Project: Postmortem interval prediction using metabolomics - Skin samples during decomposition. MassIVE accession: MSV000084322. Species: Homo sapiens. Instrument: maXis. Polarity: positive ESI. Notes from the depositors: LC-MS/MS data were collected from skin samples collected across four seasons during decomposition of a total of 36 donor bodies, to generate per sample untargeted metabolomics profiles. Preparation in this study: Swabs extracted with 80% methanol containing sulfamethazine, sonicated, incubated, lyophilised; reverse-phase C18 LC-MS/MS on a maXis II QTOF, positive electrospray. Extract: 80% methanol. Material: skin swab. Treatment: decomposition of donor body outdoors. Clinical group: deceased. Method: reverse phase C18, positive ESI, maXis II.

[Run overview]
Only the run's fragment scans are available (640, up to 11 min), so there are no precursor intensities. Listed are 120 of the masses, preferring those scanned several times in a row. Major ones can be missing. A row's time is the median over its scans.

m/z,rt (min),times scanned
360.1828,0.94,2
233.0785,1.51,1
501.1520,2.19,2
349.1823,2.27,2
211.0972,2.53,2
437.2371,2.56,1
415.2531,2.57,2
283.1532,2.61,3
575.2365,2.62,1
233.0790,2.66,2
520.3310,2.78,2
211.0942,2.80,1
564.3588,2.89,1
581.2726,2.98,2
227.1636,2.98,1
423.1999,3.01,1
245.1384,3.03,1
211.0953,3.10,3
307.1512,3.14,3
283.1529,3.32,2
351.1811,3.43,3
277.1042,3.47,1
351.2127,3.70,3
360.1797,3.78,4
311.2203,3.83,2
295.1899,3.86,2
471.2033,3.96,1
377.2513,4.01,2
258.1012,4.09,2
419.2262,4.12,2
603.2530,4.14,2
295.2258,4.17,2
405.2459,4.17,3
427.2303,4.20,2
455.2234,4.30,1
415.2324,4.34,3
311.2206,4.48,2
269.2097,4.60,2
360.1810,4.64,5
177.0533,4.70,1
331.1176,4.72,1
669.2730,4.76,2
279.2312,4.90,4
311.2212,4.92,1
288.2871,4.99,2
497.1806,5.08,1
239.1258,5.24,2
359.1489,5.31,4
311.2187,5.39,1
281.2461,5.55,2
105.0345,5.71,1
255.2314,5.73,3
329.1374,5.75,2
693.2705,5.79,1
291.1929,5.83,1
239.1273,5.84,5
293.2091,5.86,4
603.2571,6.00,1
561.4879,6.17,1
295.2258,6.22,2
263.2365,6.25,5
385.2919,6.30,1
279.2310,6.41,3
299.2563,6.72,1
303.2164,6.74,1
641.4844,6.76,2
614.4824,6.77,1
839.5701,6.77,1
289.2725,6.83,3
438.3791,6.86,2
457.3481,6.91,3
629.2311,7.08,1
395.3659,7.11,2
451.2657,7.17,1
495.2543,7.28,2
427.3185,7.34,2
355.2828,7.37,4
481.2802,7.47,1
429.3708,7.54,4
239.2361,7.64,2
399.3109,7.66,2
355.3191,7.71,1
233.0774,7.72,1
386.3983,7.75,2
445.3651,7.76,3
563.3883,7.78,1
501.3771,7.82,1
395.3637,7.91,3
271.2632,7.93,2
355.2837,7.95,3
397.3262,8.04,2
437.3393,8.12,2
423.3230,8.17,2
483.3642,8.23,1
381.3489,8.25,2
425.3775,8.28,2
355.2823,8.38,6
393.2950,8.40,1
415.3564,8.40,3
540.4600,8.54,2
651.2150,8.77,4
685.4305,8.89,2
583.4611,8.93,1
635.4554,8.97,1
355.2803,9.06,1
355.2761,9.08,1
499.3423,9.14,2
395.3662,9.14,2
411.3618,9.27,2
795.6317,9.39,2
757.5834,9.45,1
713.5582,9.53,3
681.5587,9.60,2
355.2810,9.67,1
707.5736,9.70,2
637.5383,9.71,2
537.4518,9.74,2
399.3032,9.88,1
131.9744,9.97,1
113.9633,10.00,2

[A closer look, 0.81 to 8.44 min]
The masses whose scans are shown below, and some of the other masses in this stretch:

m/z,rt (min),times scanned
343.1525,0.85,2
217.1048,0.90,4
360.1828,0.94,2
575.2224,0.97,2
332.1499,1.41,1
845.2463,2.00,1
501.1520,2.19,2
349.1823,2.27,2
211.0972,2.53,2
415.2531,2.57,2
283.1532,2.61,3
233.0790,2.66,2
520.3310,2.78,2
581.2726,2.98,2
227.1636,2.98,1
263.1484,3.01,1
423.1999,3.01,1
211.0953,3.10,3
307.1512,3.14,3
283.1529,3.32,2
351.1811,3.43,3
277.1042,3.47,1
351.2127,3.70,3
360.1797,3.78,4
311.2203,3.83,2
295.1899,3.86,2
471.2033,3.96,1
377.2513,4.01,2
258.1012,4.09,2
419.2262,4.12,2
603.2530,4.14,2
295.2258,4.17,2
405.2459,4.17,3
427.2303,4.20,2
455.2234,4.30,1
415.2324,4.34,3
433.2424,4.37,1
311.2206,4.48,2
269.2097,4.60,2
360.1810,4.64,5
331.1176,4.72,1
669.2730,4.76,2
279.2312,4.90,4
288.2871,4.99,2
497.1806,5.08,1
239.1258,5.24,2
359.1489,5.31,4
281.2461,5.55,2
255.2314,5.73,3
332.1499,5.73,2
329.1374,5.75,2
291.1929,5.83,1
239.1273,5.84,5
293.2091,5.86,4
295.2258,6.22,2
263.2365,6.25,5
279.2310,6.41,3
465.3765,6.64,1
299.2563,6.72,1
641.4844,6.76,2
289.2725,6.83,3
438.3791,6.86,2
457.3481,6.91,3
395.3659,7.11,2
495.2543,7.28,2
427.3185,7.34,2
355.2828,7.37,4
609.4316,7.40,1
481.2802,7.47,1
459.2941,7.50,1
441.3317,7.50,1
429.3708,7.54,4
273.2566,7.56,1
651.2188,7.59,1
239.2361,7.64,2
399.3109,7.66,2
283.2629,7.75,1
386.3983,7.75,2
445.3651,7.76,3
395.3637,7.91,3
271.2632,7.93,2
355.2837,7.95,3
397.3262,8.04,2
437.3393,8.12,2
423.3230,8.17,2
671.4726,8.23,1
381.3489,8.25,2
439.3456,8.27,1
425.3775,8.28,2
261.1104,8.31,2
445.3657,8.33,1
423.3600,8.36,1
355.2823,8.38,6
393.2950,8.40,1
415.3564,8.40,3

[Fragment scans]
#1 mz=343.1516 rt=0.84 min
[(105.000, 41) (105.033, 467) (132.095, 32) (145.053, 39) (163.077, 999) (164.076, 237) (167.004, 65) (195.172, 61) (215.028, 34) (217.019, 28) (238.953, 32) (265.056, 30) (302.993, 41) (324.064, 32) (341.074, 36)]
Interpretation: [M+H]+ of C20H22O5; probably Di(propylene glycol) dibenzoate, CC(COCC(C)OC(=O)c1ccccc1)OC(=O)c1ccccc1 or a near isomer. Class: Benzene and substituted derivatives. A better scan would help confirm this.
Peaks: m/z 163.077 C10H11O2+; m/z 105.033 C7H5O+
Candidates for C20H22O5 [M+H]+, with the chance of each: Di(propylene glycol) dibenzoate, CC(COCC(C)OC(=O)c1ccccc1)OC(=O)c1ccccc1: 0.39; 2-(2-benzoyloxypropoxy)propyl benzoate, CC(COC(=O)c1ccccc1)OCC(C)OC(=O)c1ccccc1: 0.09; 3-(3-benzoyloxypropoxy)propyl benzoate, O=C(OCCCOCCCOC(=O)c1ccccc1)c1ccccc1: 0.08; 2-(1-benzoyloxypropan-2-yloxy)propyl benzoate, CC(COC(=O)c1ccccc1)OC(C)COC(=O)c1ccccc1: 0.07; other: 0.37

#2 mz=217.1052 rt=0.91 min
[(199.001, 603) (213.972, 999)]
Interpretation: Tentative composition C10H17O5+. This ion alone may not settle the call.

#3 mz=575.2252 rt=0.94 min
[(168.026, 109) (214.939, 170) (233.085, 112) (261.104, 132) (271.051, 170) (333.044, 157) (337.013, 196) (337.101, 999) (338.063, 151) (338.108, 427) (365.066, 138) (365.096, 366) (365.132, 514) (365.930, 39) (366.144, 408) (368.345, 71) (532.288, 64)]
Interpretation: Tentative composition C31H36NaO9+. A better scan would help confirm this. Much of the strong signal is not assigned to this ion.

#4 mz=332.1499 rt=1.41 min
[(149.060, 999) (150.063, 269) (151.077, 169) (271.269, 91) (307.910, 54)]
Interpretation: The ion is C18H22NO5+.
Peaks: m/z 151.077 C9H11O2+; m/z 149.060 C9H9O2+

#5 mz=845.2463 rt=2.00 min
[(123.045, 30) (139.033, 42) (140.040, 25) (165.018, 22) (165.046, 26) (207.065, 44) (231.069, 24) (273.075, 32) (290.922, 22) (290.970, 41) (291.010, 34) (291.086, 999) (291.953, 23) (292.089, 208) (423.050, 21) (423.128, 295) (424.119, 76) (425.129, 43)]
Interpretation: The ion is C40H45O20+. Class: Flavonoids.
Peaks: m/z 423.128 C20H23O10+; m/z 291.086 C15H15O6+; m/z 207.065 C11H11O4+

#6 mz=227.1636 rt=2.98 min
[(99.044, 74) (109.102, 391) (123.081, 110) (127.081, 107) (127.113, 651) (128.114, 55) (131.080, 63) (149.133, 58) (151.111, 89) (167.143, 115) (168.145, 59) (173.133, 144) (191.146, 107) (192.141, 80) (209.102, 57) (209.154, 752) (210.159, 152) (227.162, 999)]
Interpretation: The ion is C13H23O3+.
Peaks: m/z 227.162 C13H23O3+ precursor; m/z 209.154 C13H21O2+; m/z 173.133 C13H17+; m/z 167.143 C11H19O+; m/z 151.111 C10H15O+; m/z 149.133 C11H17+; m/z 127.113 C8H15O+; m/z 123.081 C8H11O+; m/z 109.102 C8H13+; m/z 99.044 C5H7O2+

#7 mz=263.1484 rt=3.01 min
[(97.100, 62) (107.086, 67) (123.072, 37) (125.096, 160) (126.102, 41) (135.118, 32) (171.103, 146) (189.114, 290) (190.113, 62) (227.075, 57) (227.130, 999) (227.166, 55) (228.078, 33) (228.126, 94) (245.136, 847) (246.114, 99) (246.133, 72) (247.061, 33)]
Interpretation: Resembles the [M+NH4]+ spectrum of MG 9:1;O2 (m/z 280.1755); the precursor differs by -H3N. (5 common, 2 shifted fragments) Ion formula C12H23O6+. Treat the relationship as a lead only.
Peaks: m/z 245.136 C12H21O5+; m/z 227.130 C12H19O4+; m/z 171.103 C9H15O3+; m/z 125.096 C8H13O+; m/z 107.086 C8H11+

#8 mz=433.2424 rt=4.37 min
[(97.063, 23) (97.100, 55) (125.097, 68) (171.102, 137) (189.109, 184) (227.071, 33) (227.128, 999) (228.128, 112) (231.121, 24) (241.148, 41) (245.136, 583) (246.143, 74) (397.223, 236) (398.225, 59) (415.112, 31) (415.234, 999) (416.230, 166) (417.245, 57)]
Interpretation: Tentative composition C21H37O9+.
Peaks: m/z 415.234 C21H35O8+; m/z 397.223 C21H33O7+; m/z 245.136 C12H21O5+; m/z 227.128 C12H19O4+; m/z 171.102 C9H15O3+; m/z 125.097 C8H13O+; m/z 97.100 C7H13+

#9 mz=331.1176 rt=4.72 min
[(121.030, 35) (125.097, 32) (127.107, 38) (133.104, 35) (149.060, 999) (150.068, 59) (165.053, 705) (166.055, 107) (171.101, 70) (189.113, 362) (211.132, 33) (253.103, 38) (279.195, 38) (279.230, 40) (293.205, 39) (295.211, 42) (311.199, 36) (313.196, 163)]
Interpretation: Likely formula C18H18O6 ([M+H]+, ion C18H19O6+). Class: Benzene and substituted derivatives.
Peaks: m/z 165.053 C9H9O3+; m/z 149.060 C9H9O2+
Candidates for C18H18O6 [M+H]+, with the chance of each: O=C(OCCOCCOC(=O)c1ccc(O)cc1)c1ccccc1 (in silico): 0.09; O=C(OCCOCCOC(=O)c1ccccc1O)c1ccccc1 (in silico): 0.05; other: 0.86

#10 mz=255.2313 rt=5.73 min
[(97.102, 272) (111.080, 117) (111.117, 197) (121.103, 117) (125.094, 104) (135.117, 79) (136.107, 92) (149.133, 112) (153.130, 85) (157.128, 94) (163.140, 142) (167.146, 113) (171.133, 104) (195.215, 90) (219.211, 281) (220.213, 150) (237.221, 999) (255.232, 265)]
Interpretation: The ion is C16H31O2+. Class: Lactones.
Peaks: m/z 255.232 C16H31O2+ precursor; m/z 237.221 C16H29O+; m/z 219.211 C16H27+; m/z 135.117 C10H15+; m/z 111.117 C8H15+; m/z 111.080 C7H11O+; m/z 97.102 C7H13+
Candidates for C16H30O2 [M+H]+, with the chance of each: 5-hexadecanolide, CCCCCCCCCCCC1CCCC(=O)O1: 0.20; other: 0.80

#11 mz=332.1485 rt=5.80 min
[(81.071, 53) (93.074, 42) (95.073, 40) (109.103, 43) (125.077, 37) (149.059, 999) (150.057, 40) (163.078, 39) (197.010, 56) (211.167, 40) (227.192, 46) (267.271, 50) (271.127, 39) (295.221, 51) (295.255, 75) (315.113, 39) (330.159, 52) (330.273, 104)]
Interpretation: The ion is C18H22NO5+.
Peaks: m/z 149.059 C9H9O2+; m/z 109.103 C8H13+; m/z 81.071 C6H9+

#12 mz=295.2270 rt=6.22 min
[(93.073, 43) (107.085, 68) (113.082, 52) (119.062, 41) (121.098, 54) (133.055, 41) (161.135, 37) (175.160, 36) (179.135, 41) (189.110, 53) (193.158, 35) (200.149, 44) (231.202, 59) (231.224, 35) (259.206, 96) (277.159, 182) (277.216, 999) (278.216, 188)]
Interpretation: Likely formula C18H30O3 ([M+H]+, ion C18H31O3+).
Peaks: m/z 277.216 C18H29O2+; m/z 259.206 C18H27O+; m/z 107.085 C8H11+

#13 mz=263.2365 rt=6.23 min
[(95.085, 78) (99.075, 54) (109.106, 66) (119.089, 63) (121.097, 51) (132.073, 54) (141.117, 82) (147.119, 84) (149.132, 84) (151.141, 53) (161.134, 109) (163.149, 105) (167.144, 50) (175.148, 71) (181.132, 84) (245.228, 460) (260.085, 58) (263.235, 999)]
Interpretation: The ion is C18H31O+.
Peaks: m/z 263.235 C18H31O+ precursor; m/z 245.228 C18H29+; m/z 175.148 C13H19+; m/z 167.144 C11H19O+; m/z 163.149 C12H19+; m/z 161.134 C12H17+; m/z 149.132 C11H17+; m/z 95.085 C7H11+

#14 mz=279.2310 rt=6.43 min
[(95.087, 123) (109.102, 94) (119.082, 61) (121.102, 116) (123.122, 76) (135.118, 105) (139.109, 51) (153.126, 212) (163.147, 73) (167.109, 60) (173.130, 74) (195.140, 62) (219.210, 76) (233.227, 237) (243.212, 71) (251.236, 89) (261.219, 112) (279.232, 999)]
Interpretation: The ion is C18H31O2+.
Peaks: m/z 279.232 C18H31O2+ precursor; m/z 261.219 C18H29O+; m/z 251.236 C17H31O+; m/z 243.212 C18H27+; m/z 233.227 C17H29+; m/z 219.210 C16H27+; m/z 195.140 C12H19O2+; m/z 167.109 C10H15O2+; m/z 163.147 C12H19+; m/z 153.126 C10H17O+; m/z 135.118 C10H15+; m/z 121.102 C9H13+; m/z 109.102 C8H13+; m/z 95.087 C7H11+

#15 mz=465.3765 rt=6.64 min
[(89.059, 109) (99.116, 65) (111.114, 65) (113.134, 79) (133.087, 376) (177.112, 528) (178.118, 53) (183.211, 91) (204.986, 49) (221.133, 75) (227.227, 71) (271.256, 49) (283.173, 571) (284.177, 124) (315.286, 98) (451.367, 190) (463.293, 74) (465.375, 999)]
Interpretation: Likely formula C25H52O7 ([M+H]+, ion C25H53O7+).
Peaks: m/z 465.375 C25H53O7+ precursor; m/z 451.367 C24H51O7+; m/z 315.286 C19H39O3+; m/z 283.173 C12H27O7+; m/z 183.211 C13H27+; m/z 113.134 C8H17+; m/z 99.116 C7H15+
Candidates for C25H52O7 [M+H]+, with the chance of each: CCCCCCCCCCCCCOCCOCCOCCOCCOCCOCCO: 0.34; CC(C)CCCCCCCCCCOCCOCCOCCOCCOCCOCCO: 0.13; other: 0.53

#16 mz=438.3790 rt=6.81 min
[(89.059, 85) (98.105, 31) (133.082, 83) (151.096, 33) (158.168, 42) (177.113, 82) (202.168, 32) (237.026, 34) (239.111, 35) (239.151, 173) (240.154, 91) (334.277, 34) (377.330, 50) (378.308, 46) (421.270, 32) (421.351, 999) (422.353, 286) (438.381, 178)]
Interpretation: Likely formula C23H48O6 ([M+NH4]+, ion C23H52NO6+). Class: Organooxygen compounds.
Peaks: m/z 438.381 C23H52NO6+ precursor; m/z 421.351 C23H49O6+; m/z 377.330 C21H45O5+; m/z 239.151 C10H23O6+
Candidates for C23H48O6 [M+NH4]+, with the chance of each: 2-[2-[2-[2-(2-tridecoxyethoxy)ethoxy]ethoxy]ethoxy]ethanol, CCCCCCCCCCCCCOCCOCCOCCOCCOCCO: 0.37; CCCCCCCCCCC(C)COCCOCCOCCOCCOCCO (in silico): 0.03; other: 0.60

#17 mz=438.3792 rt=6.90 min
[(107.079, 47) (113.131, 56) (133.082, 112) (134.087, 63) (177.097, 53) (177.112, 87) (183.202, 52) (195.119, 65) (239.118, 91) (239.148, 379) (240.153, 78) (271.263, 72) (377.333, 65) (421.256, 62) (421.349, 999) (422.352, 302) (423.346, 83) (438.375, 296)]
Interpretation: Likely formula C23H48O6 ([M+NH4]+, ion C23H52NO6+). Class: Organooxygen compounds.
Peaks: m/z 438.375 C23H52NO6+ precursor; m/z 421.349 C23H49O6+; m/z 239.148 C10H23O6+; m/z 113.131 C8H17+
Candidates for C23H48O6 [M+NH4]+, with the chance of each: 2-[2-[2-[2-(2-tridecoxyethoxy)ethoxy]ethoxy]ethoxy]ethanol, CCCCCCCCCCCCCOCCOCCOCCOCCOCCO: 0.37; CCCCCCCCCCC(C)COCCOCCOCCOCCOCCO (in silico): 0.03; other: 0.60

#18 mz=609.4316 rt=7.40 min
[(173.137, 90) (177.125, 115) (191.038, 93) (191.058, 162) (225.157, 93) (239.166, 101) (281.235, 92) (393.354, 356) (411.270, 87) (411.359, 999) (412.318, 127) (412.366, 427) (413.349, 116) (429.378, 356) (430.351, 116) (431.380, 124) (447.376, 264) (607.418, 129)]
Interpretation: Tentative composition C35H61O8+. A better scan would help confirm this.

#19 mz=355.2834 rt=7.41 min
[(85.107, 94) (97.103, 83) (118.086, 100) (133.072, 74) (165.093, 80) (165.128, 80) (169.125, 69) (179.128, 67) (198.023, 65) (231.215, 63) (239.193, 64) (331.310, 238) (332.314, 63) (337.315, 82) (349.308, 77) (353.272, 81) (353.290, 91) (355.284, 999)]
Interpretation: Tentative composition C21H39O4+. A better scan would help confirm this.

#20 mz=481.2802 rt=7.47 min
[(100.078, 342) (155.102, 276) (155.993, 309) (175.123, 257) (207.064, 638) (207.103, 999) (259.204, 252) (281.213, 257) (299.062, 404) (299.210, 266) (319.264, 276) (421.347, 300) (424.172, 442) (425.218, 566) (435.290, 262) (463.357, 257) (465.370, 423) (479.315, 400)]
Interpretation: Losses from the precursor: C4H8 to 425.218.

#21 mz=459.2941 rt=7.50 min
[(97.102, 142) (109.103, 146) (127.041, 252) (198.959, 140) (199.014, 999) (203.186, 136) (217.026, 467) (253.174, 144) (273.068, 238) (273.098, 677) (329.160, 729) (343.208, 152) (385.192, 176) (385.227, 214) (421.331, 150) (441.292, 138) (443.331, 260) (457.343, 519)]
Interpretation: Tentative composition C24H43O8+. A better scan would help confirm this. Much of the strong signal is not assigned to this ion.

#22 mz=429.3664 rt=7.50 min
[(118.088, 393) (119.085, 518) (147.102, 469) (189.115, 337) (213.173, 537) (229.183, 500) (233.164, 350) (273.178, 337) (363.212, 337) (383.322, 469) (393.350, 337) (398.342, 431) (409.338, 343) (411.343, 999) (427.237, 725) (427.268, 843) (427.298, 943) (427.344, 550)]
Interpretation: Tentative composition C29H49O2+. A better scan would help confirm this. Much of the strong signal is not assigned to this ion.

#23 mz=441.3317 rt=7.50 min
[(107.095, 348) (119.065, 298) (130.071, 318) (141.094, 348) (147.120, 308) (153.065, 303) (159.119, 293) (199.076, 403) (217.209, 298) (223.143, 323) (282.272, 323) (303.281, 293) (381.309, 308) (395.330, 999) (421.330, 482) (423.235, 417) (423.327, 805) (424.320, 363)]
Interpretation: Losses from the precursor: HF to 421.330, CH2O2 to 395.330, C2H4O2 to 381.309.

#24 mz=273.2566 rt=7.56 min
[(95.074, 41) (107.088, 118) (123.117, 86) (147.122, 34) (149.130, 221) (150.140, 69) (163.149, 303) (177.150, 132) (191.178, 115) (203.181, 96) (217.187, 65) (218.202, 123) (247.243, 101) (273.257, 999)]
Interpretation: The ion is C20H33+.
Peaks: m/z 273.257 C20H33+ precursor; m/z 247.243 C18H31+; m/z 203.181 C15H23+; m/z 191.178 C14H23+; m/z 163.149 C12H19+; m/z 123.117 C9H15+

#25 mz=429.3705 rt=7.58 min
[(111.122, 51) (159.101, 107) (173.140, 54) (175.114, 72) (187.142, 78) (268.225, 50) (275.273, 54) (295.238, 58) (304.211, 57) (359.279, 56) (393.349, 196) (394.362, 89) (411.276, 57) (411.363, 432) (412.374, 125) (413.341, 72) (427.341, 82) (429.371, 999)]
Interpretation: The ion is C29H49O2+.
Peaks: m/z 429.371 C29H49O2+ precursor; m/z 413.341 C28H45O2+; m/z 411.363 C29H47O+; m/z 393.349 C29H45+; m/z 275.273 C20H35+

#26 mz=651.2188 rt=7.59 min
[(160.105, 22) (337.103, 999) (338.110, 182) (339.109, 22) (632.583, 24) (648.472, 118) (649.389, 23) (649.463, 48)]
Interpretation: Tentative composition C36H36NaO10+.

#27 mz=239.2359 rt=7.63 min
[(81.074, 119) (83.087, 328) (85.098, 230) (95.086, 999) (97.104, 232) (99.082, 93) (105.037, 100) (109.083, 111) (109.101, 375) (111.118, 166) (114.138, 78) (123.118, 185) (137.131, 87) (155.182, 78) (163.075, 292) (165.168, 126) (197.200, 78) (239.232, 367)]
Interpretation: Likely formula C16H32O2 ([M+H-H2O]+, ion C16H31O+). Class: Fatty Acyls. A better scan would help confirm this.
Peaks: m/z 137.131 C10H17+; m/z 123.118 C9H15+; m/z 111.118 C8H15+; m/z 109.101 C8H13+; m/z 95.086 C7H11+
Candidates for C16H32O2 [M+H-H2O]+, with the chance of each: Palmitic acid, CCCCCCCCCCCCCCCC(=O)O: 0.26; 2,3-dimethyltetradecanoic acid, CCCCCCCCCCCC(C)C(C)C(=O)O: 0.06; 3,5-dimethyl-tetradecanoic acid, CCCCCCCCCC(C)CC(C)CC(=O)O: 0.03; other: 0.65

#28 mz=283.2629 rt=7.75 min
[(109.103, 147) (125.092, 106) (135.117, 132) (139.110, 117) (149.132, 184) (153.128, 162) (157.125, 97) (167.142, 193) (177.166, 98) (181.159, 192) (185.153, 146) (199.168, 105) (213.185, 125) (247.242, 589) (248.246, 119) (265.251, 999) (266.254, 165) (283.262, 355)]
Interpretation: The ion is C18H35O2+.
Peaks: m/z 283.262 C18H35O2+ precursor; m/z 265.251 C18H33O+; m/z 247.242 C18H31+; m/z 213.185 C13H25O2+; m/z 199.168 C12H23O2+; m/z 185.153 C11H21O2+; m/z 181.159 C12H21O+; m/z 167.142 C11H19O+; m/z 153.128 C10H17O+; m/z 149.132 C11H17+; m/z 135.117 C10H15+

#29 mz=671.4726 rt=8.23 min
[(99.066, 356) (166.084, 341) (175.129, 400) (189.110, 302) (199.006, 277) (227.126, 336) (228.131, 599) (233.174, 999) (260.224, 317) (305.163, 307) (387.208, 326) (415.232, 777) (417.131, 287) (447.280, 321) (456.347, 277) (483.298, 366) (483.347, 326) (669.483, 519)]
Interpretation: The ion is C37H67O10+. A better scan would help confirm this. Much of the strong signal is not assigned to this ion.

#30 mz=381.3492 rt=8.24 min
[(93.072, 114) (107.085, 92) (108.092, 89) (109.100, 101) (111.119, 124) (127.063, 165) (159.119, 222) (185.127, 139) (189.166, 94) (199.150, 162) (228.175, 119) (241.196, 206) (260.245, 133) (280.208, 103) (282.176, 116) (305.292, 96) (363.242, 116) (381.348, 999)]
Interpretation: Tentative composition C28H45+. A better scan would help confirm this.

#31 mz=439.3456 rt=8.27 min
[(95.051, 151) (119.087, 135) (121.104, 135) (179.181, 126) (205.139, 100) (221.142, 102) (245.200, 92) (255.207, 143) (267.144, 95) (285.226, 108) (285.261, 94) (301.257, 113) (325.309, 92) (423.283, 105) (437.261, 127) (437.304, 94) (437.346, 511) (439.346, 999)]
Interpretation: By mass alone: 95.051 C6H7O+.

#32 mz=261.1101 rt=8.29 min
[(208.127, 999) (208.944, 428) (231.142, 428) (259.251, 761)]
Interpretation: Tentative composition C13H18NaO4+. This ion alone may not settle the call.

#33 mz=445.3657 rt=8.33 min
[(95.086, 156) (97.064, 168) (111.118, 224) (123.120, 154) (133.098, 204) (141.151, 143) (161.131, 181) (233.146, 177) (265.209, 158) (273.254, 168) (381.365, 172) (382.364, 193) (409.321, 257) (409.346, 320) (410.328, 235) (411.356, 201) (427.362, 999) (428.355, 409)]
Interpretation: Tentative composition C29H49O3+. Much of the strong signal is not assigned to this ion.

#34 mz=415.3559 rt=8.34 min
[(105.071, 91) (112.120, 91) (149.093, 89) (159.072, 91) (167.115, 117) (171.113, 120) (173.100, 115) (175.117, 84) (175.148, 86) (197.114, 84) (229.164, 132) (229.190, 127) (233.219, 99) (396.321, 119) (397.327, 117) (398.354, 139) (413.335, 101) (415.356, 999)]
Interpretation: Tentative composition C28H47O2+. A better scan would help confirm this.

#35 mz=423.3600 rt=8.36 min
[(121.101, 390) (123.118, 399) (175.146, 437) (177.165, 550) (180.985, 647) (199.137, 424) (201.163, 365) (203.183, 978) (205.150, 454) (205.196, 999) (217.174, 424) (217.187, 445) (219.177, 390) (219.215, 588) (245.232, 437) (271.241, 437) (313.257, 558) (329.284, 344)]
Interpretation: Tentative composition C30H47O+. A better scan would help confirm this.

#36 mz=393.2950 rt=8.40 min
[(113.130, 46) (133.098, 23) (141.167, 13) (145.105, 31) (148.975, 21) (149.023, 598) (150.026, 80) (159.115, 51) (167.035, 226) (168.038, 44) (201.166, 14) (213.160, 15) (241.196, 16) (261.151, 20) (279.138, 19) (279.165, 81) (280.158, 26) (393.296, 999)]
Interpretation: Tentative composition C24H41O4+. A better scan would help confirm this.
Peaks: m/z 393.296 C24H41O4+ precursor; m/z 167.035 C8H7O4+; m/z 149.023 C8H5O3+

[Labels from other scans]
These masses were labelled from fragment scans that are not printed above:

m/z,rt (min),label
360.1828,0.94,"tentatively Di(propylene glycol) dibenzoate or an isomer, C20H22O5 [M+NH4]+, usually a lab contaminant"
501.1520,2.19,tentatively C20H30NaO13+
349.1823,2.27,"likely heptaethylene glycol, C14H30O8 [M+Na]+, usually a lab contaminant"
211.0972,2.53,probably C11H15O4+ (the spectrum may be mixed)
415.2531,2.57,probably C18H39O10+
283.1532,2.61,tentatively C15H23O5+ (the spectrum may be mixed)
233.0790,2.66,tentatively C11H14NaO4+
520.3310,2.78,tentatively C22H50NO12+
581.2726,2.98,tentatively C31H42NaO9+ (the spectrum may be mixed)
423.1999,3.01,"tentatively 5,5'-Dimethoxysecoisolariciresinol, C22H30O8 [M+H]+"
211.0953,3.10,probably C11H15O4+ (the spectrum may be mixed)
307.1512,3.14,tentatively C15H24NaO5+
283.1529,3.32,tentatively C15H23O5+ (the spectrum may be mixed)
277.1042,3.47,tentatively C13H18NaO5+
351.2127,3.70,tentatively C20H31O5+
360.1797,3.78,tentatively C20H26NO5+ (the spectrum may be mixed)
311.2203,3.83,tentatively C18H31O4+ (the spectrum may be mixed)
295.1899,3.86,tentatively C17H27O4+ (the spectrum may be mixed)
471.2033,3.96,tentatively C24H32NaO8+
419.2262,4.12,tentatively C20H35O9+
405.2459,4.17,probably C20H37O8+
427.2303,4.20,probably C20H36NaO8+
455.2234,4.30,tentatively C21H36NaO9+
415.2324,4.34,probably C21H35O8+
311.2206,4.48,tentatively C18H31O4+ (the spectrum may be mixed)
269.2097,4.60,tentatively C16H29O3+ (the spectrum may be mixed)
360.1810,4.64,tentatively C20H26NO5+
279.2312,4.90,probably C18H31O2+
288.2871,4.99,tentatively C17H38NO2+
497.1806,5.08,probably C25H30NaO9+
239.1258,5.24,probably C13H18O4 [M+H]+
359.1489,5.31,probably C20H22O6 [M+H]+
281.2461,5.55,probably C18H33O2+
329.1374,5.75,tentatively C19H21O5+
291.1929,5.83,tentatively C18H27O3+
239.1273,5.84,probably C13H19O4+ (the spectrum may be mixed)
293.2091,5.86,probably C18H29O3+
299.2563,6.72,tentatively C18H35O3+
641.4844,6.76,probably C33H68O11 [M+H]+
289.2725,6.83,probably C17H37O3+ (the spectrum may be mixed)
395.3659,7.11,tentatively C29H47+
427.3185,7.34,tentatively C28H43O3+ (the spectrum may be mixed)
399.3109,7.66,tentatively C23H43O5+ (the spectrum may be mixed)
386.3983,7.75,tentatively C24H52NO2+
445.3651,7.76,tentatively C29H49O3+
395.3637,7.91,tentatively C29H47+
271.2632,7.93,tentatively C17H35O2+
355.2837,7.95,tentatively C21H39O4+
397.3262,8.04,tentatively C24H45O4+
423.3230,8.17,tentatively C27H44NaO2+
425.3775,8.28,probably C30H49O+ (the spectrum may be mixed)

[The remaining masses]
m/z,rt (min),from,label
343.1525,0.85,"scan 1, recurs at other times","likely Di(propylene glycol) dibenzoate or an isomer, C20H22O5 [M+H]+, usually a lab contaminant (perhaps background, or a peak's tail)"
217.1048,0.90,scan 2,tentatively C10H17O5+
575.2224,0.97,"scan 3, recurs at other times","tentatively C31H36NaO9+ (the spectrum may be mixed) (perhaps background, or a peak's tail)"
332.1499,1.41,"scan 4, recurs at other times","C18H22NO5+ (perhaps background, or a peak's tail)"
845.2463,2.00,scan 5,C40H45O20+
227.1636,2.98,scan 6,C13H23O3+
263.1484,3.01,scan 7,C12H23O6+
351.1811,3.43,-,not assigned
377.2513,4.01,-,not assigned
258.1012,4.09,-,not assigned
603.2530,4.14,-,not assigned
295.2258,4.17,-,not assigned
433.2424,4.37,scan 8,tentatively C21H37O9+
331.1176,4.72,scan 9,probably C18H18O6 [M+H]+
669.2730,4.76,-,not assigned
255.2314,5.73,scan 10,C16H31O2+
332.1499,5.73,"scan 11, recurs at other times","C18H22NO5+ (perhaps background, or a peak's tail)"
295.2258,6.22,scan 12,probably C18H30O3 [M+H]+
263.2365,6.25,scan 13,C18H31O+
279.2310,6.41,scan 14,C18H31O2+
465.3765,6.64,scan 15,probably C25H52O7 [M+H]+
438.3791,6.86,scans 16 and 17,probably C23H48O6 [M+NH4]+
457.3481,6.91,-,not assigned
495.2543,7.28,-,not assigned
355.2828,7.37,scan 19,tentatively C21H39O4+
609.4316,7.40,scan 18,tentatively C35H61O8+
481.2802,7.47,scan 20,not assigned
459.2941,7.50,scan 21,tentatively C24H43O8+ (the spectrum may be mixed)
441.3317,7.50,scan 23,not assigned
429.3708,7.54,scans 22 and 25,tentatively C29H49O2+ (the spectrum may be mixed)
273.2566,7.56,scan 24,C20H33+
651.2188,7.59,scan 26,tentatively C36H36NaO10+
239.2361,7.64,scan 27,probably C16H32O2 [M+H-H2O]+
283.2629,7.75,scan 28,C18H35O2+
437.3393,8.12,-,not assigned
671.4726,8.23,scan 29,probably C37H67O10+ (the spectrum may be mixed)
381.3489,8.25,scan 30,tentatively C28H45+
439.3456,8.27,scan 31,not assigned
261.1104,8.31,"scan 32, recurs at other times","tentatively C13H18NaO4+ (perhaps background, or a peak's tail)"
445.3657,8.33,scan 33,tentatively C29H49O3+ (the spectrum may be mixed)
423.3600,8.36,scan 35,tentatively C30H47O+
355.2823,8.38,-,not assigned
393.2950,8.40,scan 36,tentatively C24H41O4+
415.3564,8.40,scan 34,tentatively C28H47O2+